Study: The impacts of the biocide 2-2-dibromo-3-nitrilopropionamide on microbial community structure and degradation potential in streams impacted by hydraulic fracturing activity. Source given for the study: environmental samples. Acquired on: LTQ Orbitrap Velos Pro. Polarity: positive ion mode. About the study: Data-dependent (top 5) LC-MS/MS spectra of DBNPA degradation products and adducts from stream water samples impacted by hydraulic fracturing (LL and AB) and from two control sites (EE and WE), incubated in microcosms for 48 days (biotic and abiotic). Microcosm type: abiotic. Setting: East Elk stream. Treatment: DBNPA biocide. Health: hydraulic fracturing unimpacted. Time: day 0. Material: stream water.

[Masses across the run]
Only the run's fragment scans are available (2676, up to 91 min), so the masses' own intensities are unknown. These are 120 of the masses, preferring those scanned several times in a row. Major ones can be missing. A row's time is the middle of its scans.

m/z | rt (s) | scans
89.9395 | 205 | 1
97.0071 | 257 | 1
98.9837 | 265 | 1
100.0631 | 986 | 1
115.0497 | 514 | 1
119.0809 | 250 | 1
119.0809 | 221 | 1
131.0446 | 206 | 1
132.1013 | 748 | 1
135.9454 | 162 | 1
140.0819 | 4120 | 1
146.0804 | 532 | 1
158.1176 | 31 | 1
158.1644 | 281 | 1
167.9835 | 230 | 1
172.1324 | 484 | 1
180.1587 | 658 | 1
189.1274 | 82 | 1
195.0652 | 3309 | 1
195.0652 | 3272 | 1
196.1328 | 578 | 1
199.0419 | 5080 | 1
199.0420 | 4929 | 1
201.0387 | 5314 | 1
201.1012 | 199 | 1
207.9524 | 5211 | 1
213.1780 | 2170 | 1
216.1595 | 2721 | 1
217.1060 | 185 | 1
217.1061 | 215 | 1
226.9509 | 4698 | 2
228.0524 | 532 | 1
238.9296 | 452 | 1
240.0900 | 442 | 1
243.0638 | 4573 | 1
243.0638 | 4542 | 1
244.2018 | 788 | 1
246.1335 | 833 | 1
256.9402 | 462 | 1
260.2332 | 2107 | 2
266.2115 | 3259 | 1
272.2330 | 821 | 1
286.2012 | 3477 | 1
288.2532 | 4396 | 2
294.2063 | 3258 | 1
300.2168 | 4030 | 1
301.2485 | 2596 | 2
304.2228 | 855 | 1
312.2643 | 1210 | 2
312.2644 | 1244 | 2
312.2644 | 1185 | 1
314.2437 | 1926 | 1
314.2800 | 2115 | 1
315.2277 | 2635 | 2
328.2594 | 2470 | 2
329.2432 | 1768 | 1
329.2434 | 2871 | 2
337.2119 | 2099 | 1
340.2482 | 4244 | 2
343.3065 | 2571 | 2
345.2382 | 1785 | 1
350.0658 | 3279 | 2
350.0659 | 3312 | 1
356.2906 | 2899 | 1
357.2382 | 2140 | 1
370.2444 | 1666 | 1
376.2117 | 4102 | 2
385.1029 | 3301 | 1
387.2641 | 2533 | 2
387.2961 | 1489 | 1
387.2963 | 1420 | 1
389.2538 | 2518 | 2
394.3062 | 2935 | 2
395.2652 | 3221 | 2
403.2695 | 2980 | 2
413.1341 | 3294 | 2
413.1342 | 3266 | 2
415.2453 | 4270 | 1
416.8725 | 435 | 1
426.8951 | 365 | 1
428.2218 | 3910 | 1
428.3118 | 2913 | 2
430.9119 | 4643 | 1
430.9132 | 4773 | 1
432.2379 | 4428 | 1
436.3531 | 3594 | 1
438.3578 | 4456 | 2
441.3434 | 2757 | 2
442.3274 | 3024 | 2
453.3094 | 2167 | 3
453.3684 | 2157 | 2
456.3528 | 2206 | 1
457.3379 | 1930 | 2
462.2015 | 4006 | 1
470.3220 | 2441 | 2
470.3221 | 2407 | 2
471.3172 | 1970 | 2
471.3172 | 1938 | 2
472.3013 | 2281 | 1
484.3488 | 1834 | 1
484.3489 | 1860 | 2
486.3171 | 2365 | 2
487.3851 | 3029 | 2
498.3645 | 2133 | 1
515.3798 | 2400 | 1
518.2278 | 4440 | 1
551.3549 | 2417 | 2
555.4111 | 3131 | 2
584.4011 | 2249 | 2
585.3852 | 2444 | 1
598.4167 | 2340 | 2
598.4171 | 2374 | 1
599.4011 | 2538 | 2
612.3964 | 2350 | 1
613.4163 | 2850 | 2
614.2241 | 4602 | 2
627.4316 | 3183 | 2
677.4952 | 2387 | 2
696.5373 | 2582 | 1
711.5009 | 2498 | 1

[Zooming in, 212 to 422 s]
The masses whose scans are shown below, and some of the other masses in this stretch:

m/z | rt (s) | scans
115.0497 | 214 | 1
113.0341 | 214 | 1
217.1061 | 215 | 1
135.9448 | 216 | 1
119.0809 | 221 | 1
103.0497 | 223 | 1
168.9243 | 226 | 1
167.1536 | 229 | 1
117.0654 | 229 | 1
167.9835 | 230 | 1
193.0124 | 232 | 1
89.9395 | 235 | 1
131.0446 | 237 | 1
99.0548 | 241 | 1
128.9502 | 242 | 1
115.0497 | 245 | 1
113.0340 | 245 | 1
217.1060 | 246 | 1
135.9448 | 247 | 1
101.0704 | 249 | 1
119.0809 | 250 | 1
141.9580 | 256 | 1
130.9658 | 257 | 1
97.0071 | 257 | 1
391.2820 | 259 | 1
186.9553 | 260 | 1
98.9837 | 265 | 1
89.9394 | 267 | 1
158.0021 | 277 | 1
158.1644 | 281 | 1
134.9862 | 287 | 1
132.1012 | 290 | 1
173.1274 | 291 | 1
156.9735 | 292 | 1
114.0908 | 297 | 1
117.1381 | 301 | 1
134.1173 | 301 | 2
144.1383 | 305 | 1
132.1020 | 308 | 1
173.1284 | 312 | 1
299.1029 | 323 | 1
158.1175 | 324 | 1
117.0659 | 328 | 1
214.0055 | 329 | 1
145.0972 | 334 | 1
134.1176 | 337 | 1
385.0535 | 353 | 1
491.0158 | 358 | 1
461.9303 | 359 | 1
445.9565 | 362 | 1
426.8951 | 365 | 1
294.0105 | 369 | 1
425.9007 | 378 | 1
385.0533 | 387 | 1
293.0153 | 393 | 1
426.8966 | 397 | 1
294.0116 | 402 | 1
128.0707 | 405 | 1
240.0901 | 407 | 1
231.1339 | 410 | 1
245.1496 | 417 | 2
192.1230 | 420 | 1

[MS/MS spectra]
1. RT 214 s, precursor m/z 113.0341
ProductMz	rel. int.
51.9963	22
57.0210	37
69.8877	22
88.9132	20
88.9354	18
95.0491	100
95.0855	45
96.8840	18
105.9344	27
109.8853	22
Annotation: Tentative composition C4H5N2O2+. Much of the strong signal is not assigned to this ion.

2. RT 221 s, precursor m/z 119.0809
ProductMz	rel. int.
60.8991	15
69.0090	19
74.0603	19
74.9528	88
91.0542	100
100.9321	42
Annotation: Tentative composition C4H11N2O2+. This scan alone may not settle the call. Much of the strong signal is not assigned to this ion.

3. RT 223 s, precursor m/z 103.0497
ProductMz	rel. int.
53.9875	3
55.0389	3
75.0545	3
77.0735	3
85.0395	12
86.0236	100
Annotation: Likely formula C3H6N2O2 ([M+H]+, ion C3H7N2O2+).
Assigned peaks:
- 86.0236 C3H4NO2+
- 85.0395 C3H5N2O+
Chance of each structure for C3H6N2O2 [M+H]+:
- Malonamide, NC(=O)CC(N)=O, p=0.19
- 3-aminooxirane-2-carboxamide, NC(=O)C1OC1N, p=0.04
- 2-formamidoacetamide, NC(=O)CNC=O, p=0.04
- none of these, p=0.73

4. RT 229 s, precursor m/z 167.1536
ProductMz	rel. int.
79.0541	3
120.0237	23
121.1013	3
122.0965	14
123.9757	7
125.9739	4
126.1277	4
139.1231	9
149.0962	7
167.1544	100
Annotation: The ion is C10H19N2+.

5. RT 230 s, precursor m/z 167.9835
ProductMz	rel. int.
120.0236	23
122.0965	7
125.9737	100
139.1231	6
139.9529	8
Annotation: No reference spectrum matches. Candidate ion formulas, none certain: C7H3ClNO2+ 0.11. Mass differences fit C2H2O to 125.9737.

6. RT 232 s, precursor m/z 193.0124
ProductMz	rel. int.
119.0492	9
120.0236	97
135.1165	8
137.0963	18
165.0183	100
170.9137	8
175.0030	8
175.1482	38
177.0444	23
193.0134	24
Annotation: Tentative composition C9H5O5+. Much of the strong signal is not assigned to this ion.

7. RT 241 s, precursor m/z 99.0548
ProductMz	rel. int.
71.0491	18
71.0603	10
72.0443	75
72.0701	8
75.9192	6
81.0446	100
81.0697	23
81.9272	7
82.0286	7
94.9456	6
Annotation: Likely formula C4H6N2O ([M+H]+, ion C4H7N2O+).
Assigned peaks:
- 82.0286 C4H4NO+
- 81.0446 C4H5N2+
- 72.0443 C3H6NO+
- 71.0603 C3H7N2+
Chance of each structure for C4H6N2O [M+H]+:
- 1H-imidazol-5-ylmethanol, OCc1cnc[nH]1, p=0.20
- 4,5-dihydropyrimidin-5-ol, OC1C=NC=NC1, p=0.09
- N-(cyanomethyl)acetamide, CC(=O)NCC#N, p=0.03
- none of these, p=0.68

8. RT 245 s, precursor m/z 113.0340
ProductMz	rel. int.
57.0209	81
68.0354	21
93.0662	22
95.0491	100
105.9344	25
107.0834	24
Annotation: The ion is C4H5N2O2+. Much of the strong signal is not assigned to this ion.

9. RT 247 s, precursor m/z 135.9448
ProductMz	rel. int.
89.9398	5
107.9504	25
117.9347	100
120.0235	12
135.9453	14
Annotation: Likely inorganic or metal-containing ion.

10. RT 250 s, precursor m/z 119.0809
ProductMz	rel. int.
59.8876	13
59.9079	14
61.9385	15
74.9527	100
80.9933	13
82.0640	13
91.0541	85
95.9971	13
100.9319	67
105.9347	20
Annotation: Tentative composition C4H11N2O2+. Another ion of the same compound would help confirm this. Much of the strong signal is not assigned to this ion.

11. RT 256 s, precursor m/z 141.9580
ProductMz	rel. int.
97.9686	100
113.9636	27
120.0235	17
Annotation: Likely inorganic or metal-containing ion.

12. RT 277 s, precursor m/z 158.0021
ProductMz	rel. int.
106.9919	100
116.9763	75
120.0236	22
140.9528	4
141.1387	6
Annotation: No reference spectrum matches. Candidate ion formulas, none certain: C4H4N3O2S+ 0.52. The first would be C4H3N3O2S as [M+H]+.

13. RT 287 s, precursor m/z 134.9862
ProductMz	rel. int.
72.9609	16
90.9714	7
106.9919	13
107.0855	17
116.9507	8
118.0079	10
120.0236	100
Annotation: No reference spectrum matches. Formula: undetermined. Mass differences fit CO to 106.9919.

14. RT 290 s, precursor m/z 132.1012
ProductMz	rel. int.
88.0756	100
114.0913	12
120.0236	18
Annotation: Likely formula C6H13NO2 ([M+H]+, ion C6H14NO2+).
Assigned peaks:
- 114.0913 C6H12NO+
- 88.0756 C4H10NO+
Chance of each structure for C6H13NO2 [M+H]+:
- 4-(2-Hydroxyethyl)morpholine, OCCN1CCOCC1, p=0.42
- none of these, p=0.58

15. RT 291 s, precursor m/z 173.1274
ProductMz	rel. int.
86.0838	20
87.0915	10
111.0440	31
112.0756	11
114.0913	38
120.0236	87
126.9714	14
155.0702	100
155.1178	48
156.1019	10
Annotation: Likely formula C8H16N2O2 ([M+H]+, ion C8H17N2O2+). Much of the strong signal is not assigned to this ion.

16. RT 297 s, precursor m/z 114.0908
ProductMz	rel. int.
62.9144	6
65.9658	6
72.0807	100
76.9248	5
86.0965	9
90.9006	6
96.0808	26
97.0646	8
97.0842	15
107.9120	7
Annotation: Tentative composition C6H12NO+. Another ion of the same compound would help confirm this.
Assigned peaks:
- 97.0646 C6H9O+
- 96.0808 C6H10N+
- 86.0965 C5H12N+
- 72.0807 C4H10N+

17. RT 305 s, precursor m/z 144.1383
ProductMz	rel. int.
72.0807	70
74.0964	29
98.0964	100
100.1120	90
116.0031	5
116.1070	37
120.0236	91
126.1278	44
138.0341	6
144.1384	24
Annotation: Likely formula C8H17NO ([M+H]+, ion C8H18NO+).
Assigned peaks:
- 144.1384 C8H18NO+ (precursor)
- 126.1278 C8H16N+
- 116.1070 C6H14NO+
- 100.1120 C6H14N+
- 98.0964 C6H12N+
- 74.0964 C4H12N+
- 72.0807 C4H10N+

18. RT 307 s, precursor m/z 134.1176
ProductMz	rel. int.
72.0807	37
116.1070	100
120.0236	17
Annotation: Likely formula C6H15NO2 ([M+H]+, ion C6H16NO2+). Class: Organonitrogen compounds.
Assigned peaks:
- 116.1070 C6H14NO+
- 72.0807 C4H10N+

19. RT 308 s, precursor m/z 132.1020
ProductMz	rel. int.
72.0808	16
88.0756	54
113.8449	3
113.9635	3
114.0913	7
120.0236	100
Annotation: Tentative composition C6H14NO2+. The call may need more than this one scan. Much of the strong signal is not assigned to this ion.

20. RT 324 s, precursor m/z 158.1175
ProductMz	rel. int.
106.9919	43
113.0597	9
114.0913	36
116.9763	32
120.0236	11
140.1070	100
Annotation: Likely formula C8H15NO2 ([M+H]+, ion C8H16NO2+).
Assigned peaks:
- 140.1070 C8H14NO+
- 114.0913 C6H12NO+
- 113.0597 C6H9O2+

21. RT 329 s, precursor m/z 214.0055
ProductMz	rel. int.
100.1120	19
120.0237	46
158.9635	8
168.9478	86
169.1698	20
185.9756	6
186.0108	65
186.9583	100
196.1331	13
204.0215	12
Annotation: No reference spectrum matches. Formula: undetermined. Mass differences fit CO to 186.0108, C2H7N to 168.9478.

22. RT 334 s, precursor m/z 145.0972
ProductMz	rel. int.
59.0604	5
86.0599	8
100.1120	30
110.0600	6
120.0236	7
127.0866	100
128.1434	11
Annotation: Likely formula C6H12N2O2 ([M+H]+, ion C6H13N2O2+).
Assigned peaks:
- 127.0866 C6H11N2O+
- 110.0600 C6H8NO+
- 86.0599 C4H8NO+
- 59.0604 C2H7N2+

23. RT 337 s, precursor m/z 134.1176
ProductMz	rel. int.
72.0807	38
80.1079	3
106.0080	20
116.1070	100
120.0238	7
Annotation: Tentative composition C6H16NO2+. The call may need more than this one scan.
Assigned peaks:
- 116.1070 C6H14NO+
- 72.0807 C4H10N+

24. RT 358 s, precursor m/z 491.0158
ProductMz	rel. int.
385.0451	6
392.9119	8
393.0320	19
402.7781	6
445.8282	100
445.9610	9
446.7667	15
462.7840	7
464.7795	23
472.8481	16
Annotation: Likely inorganic or metal-containing ion. This scan alone may not settle the call.

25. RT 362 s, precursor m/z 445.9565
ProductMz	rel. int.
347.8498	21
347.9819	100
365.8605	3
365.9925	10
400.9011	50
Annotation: Likely inorganic or metal-containing ion.

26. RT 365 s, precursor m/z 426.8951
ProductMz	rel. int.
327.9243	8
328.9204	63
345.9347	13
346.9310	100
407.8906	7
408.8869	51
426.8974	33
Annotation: Likely inorganic or metal-containing ion.

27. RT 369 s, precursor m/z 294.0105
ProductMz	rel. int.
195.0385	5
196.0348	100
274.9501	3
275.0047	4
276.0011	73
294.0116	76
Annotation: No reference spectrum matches. Formula: undetermined. Mass differences fit H2O to 276.0011, H3PO4 to 196.0348.

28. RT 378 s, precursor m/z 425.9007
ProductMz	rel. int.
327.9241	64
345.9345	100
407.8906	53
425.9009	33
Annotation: Likely inorganic or metal-containing ion.

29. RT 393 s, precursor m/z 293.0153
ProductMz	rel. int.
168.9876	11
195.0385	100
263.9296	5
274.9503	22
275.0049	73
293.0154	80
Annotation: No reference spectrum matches. Formula: undetermined. Mass differences fit H2O to 275.0049, H3PO4 to 195.0385.

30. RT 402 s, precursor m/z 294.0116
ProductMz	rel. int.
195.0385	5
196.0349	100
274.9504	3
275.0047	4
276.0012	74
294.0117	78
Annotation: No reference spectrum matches. Candidate ion formulas, none certain: C7H9N3O8P+ 0.33. Mass differences fit H2O to 276.0012, H3PO4 to 196.0349.

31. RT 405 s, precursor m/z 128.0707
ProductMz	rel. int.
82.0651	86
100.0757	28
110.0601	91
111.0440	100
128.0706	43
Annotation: The ion is C6H10NO2+.
Assigned peaks:
- 128.0706 C6H10NO2+ (precursor)
- 111.0440 C6H7O2+
- 110.0601 C6H8NO+
- 100.0757 C5H10NO+
- 82.0651 C5H8N+

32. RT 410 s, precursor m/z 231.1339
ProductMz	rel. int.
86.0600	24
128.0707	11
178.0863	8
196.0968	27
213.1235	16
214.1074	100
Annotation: The ion is C10H19N2O4+. Class: Carboxylic acids and derivatives.
Assigned peaks:
- 214.1074 C10H16NO4+
- 213.1235 C10H17N2O3+
- 196.0968 C10H14NO3+
- 178.0863 C10H12NO2+
- 128.0707 C6H10NO2+
- 86.0600 C4H8NO+

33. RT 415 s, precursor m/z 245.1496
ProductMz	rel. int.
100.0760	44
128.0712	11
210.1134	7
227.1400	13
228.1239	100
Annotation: The ion is C11H21N2O4+.
Assigned peaks:
- 228.1239 C11H18NO4+
- 227.1400 C11H19N2O3+
- 210.1134 C11H16NO3+
- 128.0712 C6H10NO2+
- 100.0760 C5H10NO+

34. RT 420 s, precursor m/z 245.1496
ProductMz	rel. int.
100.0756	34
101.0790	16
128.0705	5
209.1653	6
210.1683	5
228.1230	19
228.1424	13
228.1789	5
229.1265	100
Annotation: Tentative composition C11H21N2O4+. This scan alone may not settle the call. Much of the strong signal is not assigned to this ion.

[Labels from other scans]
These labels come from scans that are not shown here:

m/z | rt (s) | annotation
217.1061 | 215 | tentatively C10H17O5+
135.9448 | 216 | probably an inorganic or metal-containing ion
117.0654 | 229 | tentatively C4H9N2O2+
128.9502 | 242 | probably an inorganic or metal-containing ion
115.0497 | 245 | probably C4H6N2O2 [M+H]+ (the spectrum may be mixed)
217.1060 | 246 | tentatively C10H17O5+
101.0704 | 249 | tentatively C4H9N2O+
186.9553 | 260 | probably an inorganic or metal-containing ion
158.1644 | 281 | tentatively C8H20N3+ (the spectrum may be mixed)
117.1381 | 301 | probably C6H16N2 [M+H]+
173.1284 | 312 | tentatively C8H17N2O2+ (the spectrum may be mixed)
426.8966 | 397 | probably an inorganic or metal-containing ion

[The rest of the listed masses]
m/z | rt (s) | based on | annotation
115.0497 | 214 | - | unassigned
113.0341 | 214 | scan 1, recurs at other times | tentatively C4H5N2O2+ (the spectrum may be mixed) (perhaps background, or a peak's tail)
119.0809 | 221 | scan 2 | tentatively C4H11N2O2+ (the spectrum may be mixed)
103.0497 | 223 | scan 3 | probably C3H6N2O2 [M+H]+
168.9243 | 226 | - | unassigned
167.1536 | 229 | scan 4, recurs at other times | probably C10H19N2+ (perhaps background, or a peak's tail)
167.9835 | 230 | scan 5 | unassigned
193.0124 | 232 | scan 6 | tentatively C9H5O5+ (the spectrum may be mixed)
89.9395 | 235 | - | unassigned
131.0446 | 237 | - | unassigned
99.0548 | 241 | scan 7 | probably C4H6N2O [M+H]+
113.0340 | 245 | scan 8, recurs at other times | probably C4H5N2O2+ (the spectrum may be mixed) (perhaps background, or a peak's tail)
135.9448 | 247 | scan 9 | probably an inorganic or metal-containing ion
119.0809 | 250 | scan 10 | tentatively C4H11N2O2+ (the spectrum may be mixed)
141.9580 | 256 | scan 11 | probably an inorganic or metal-containing ion
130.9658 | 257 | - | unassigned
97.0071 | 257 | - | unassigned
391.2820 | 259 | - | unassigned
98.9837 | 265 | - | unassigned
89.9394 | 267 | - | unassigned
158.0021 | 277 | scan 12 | unassigned
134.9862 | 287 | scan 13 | unassigned
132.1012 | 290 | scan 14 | probably C6H13NO2 [M+H]+
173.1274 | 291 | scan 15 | probably C8H16N2O2 [M+H]+ (the spectrum may be mixed)
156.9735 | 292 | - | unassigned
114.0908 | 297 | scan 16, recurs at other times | tentatively C6H12NO+ (perhaps background, or a peak's tail)
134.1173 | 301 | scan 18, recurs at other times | probably C6H15NO2 [M+H]+ (perhaps background, or a peak's tail)
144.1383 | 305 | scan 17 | probably C8H17NO [M+H]+
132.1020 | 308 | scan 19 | tentatively C6H14NO2+ (the spectrum may be mixed)
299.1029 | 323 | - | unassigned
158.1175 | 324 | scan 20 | probably C8H15NO2 [M+H]+
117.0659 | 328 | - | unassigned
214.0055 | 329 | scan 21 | unassigned
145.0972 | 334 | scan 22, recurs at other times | probably C6H12N2O2 [M+H]+ (perhaps background, or a peak's tail)
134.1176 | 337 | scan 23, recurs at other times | tentatively C6H16NO2+ (perhaps background, or a peak's tail)
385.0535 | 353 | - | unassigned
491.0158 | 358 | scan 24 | probably an inorganic or metal-containing ion
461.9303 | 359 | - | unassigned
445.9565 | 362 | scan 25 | probably an inorganic or metal-containing ion
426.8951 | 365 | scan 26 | probably an inorganic or metal-containing ion
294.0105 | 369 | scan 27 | unassigned
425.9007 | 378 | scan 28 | probably an inorganic or metal-containing ion
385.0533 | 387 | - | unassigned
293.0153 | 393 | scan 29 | unassigned
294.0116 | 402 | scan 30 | unassigned
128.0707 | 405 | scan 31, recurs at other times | C6H10NO2+ (perhaps background, or a peak's tail)
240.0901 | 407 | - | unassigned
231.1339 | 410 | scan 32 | C10H19N2O4+
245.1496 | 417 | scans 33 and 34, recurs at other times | C11H21N2O4+ (perhaps background, or a peak's tail)
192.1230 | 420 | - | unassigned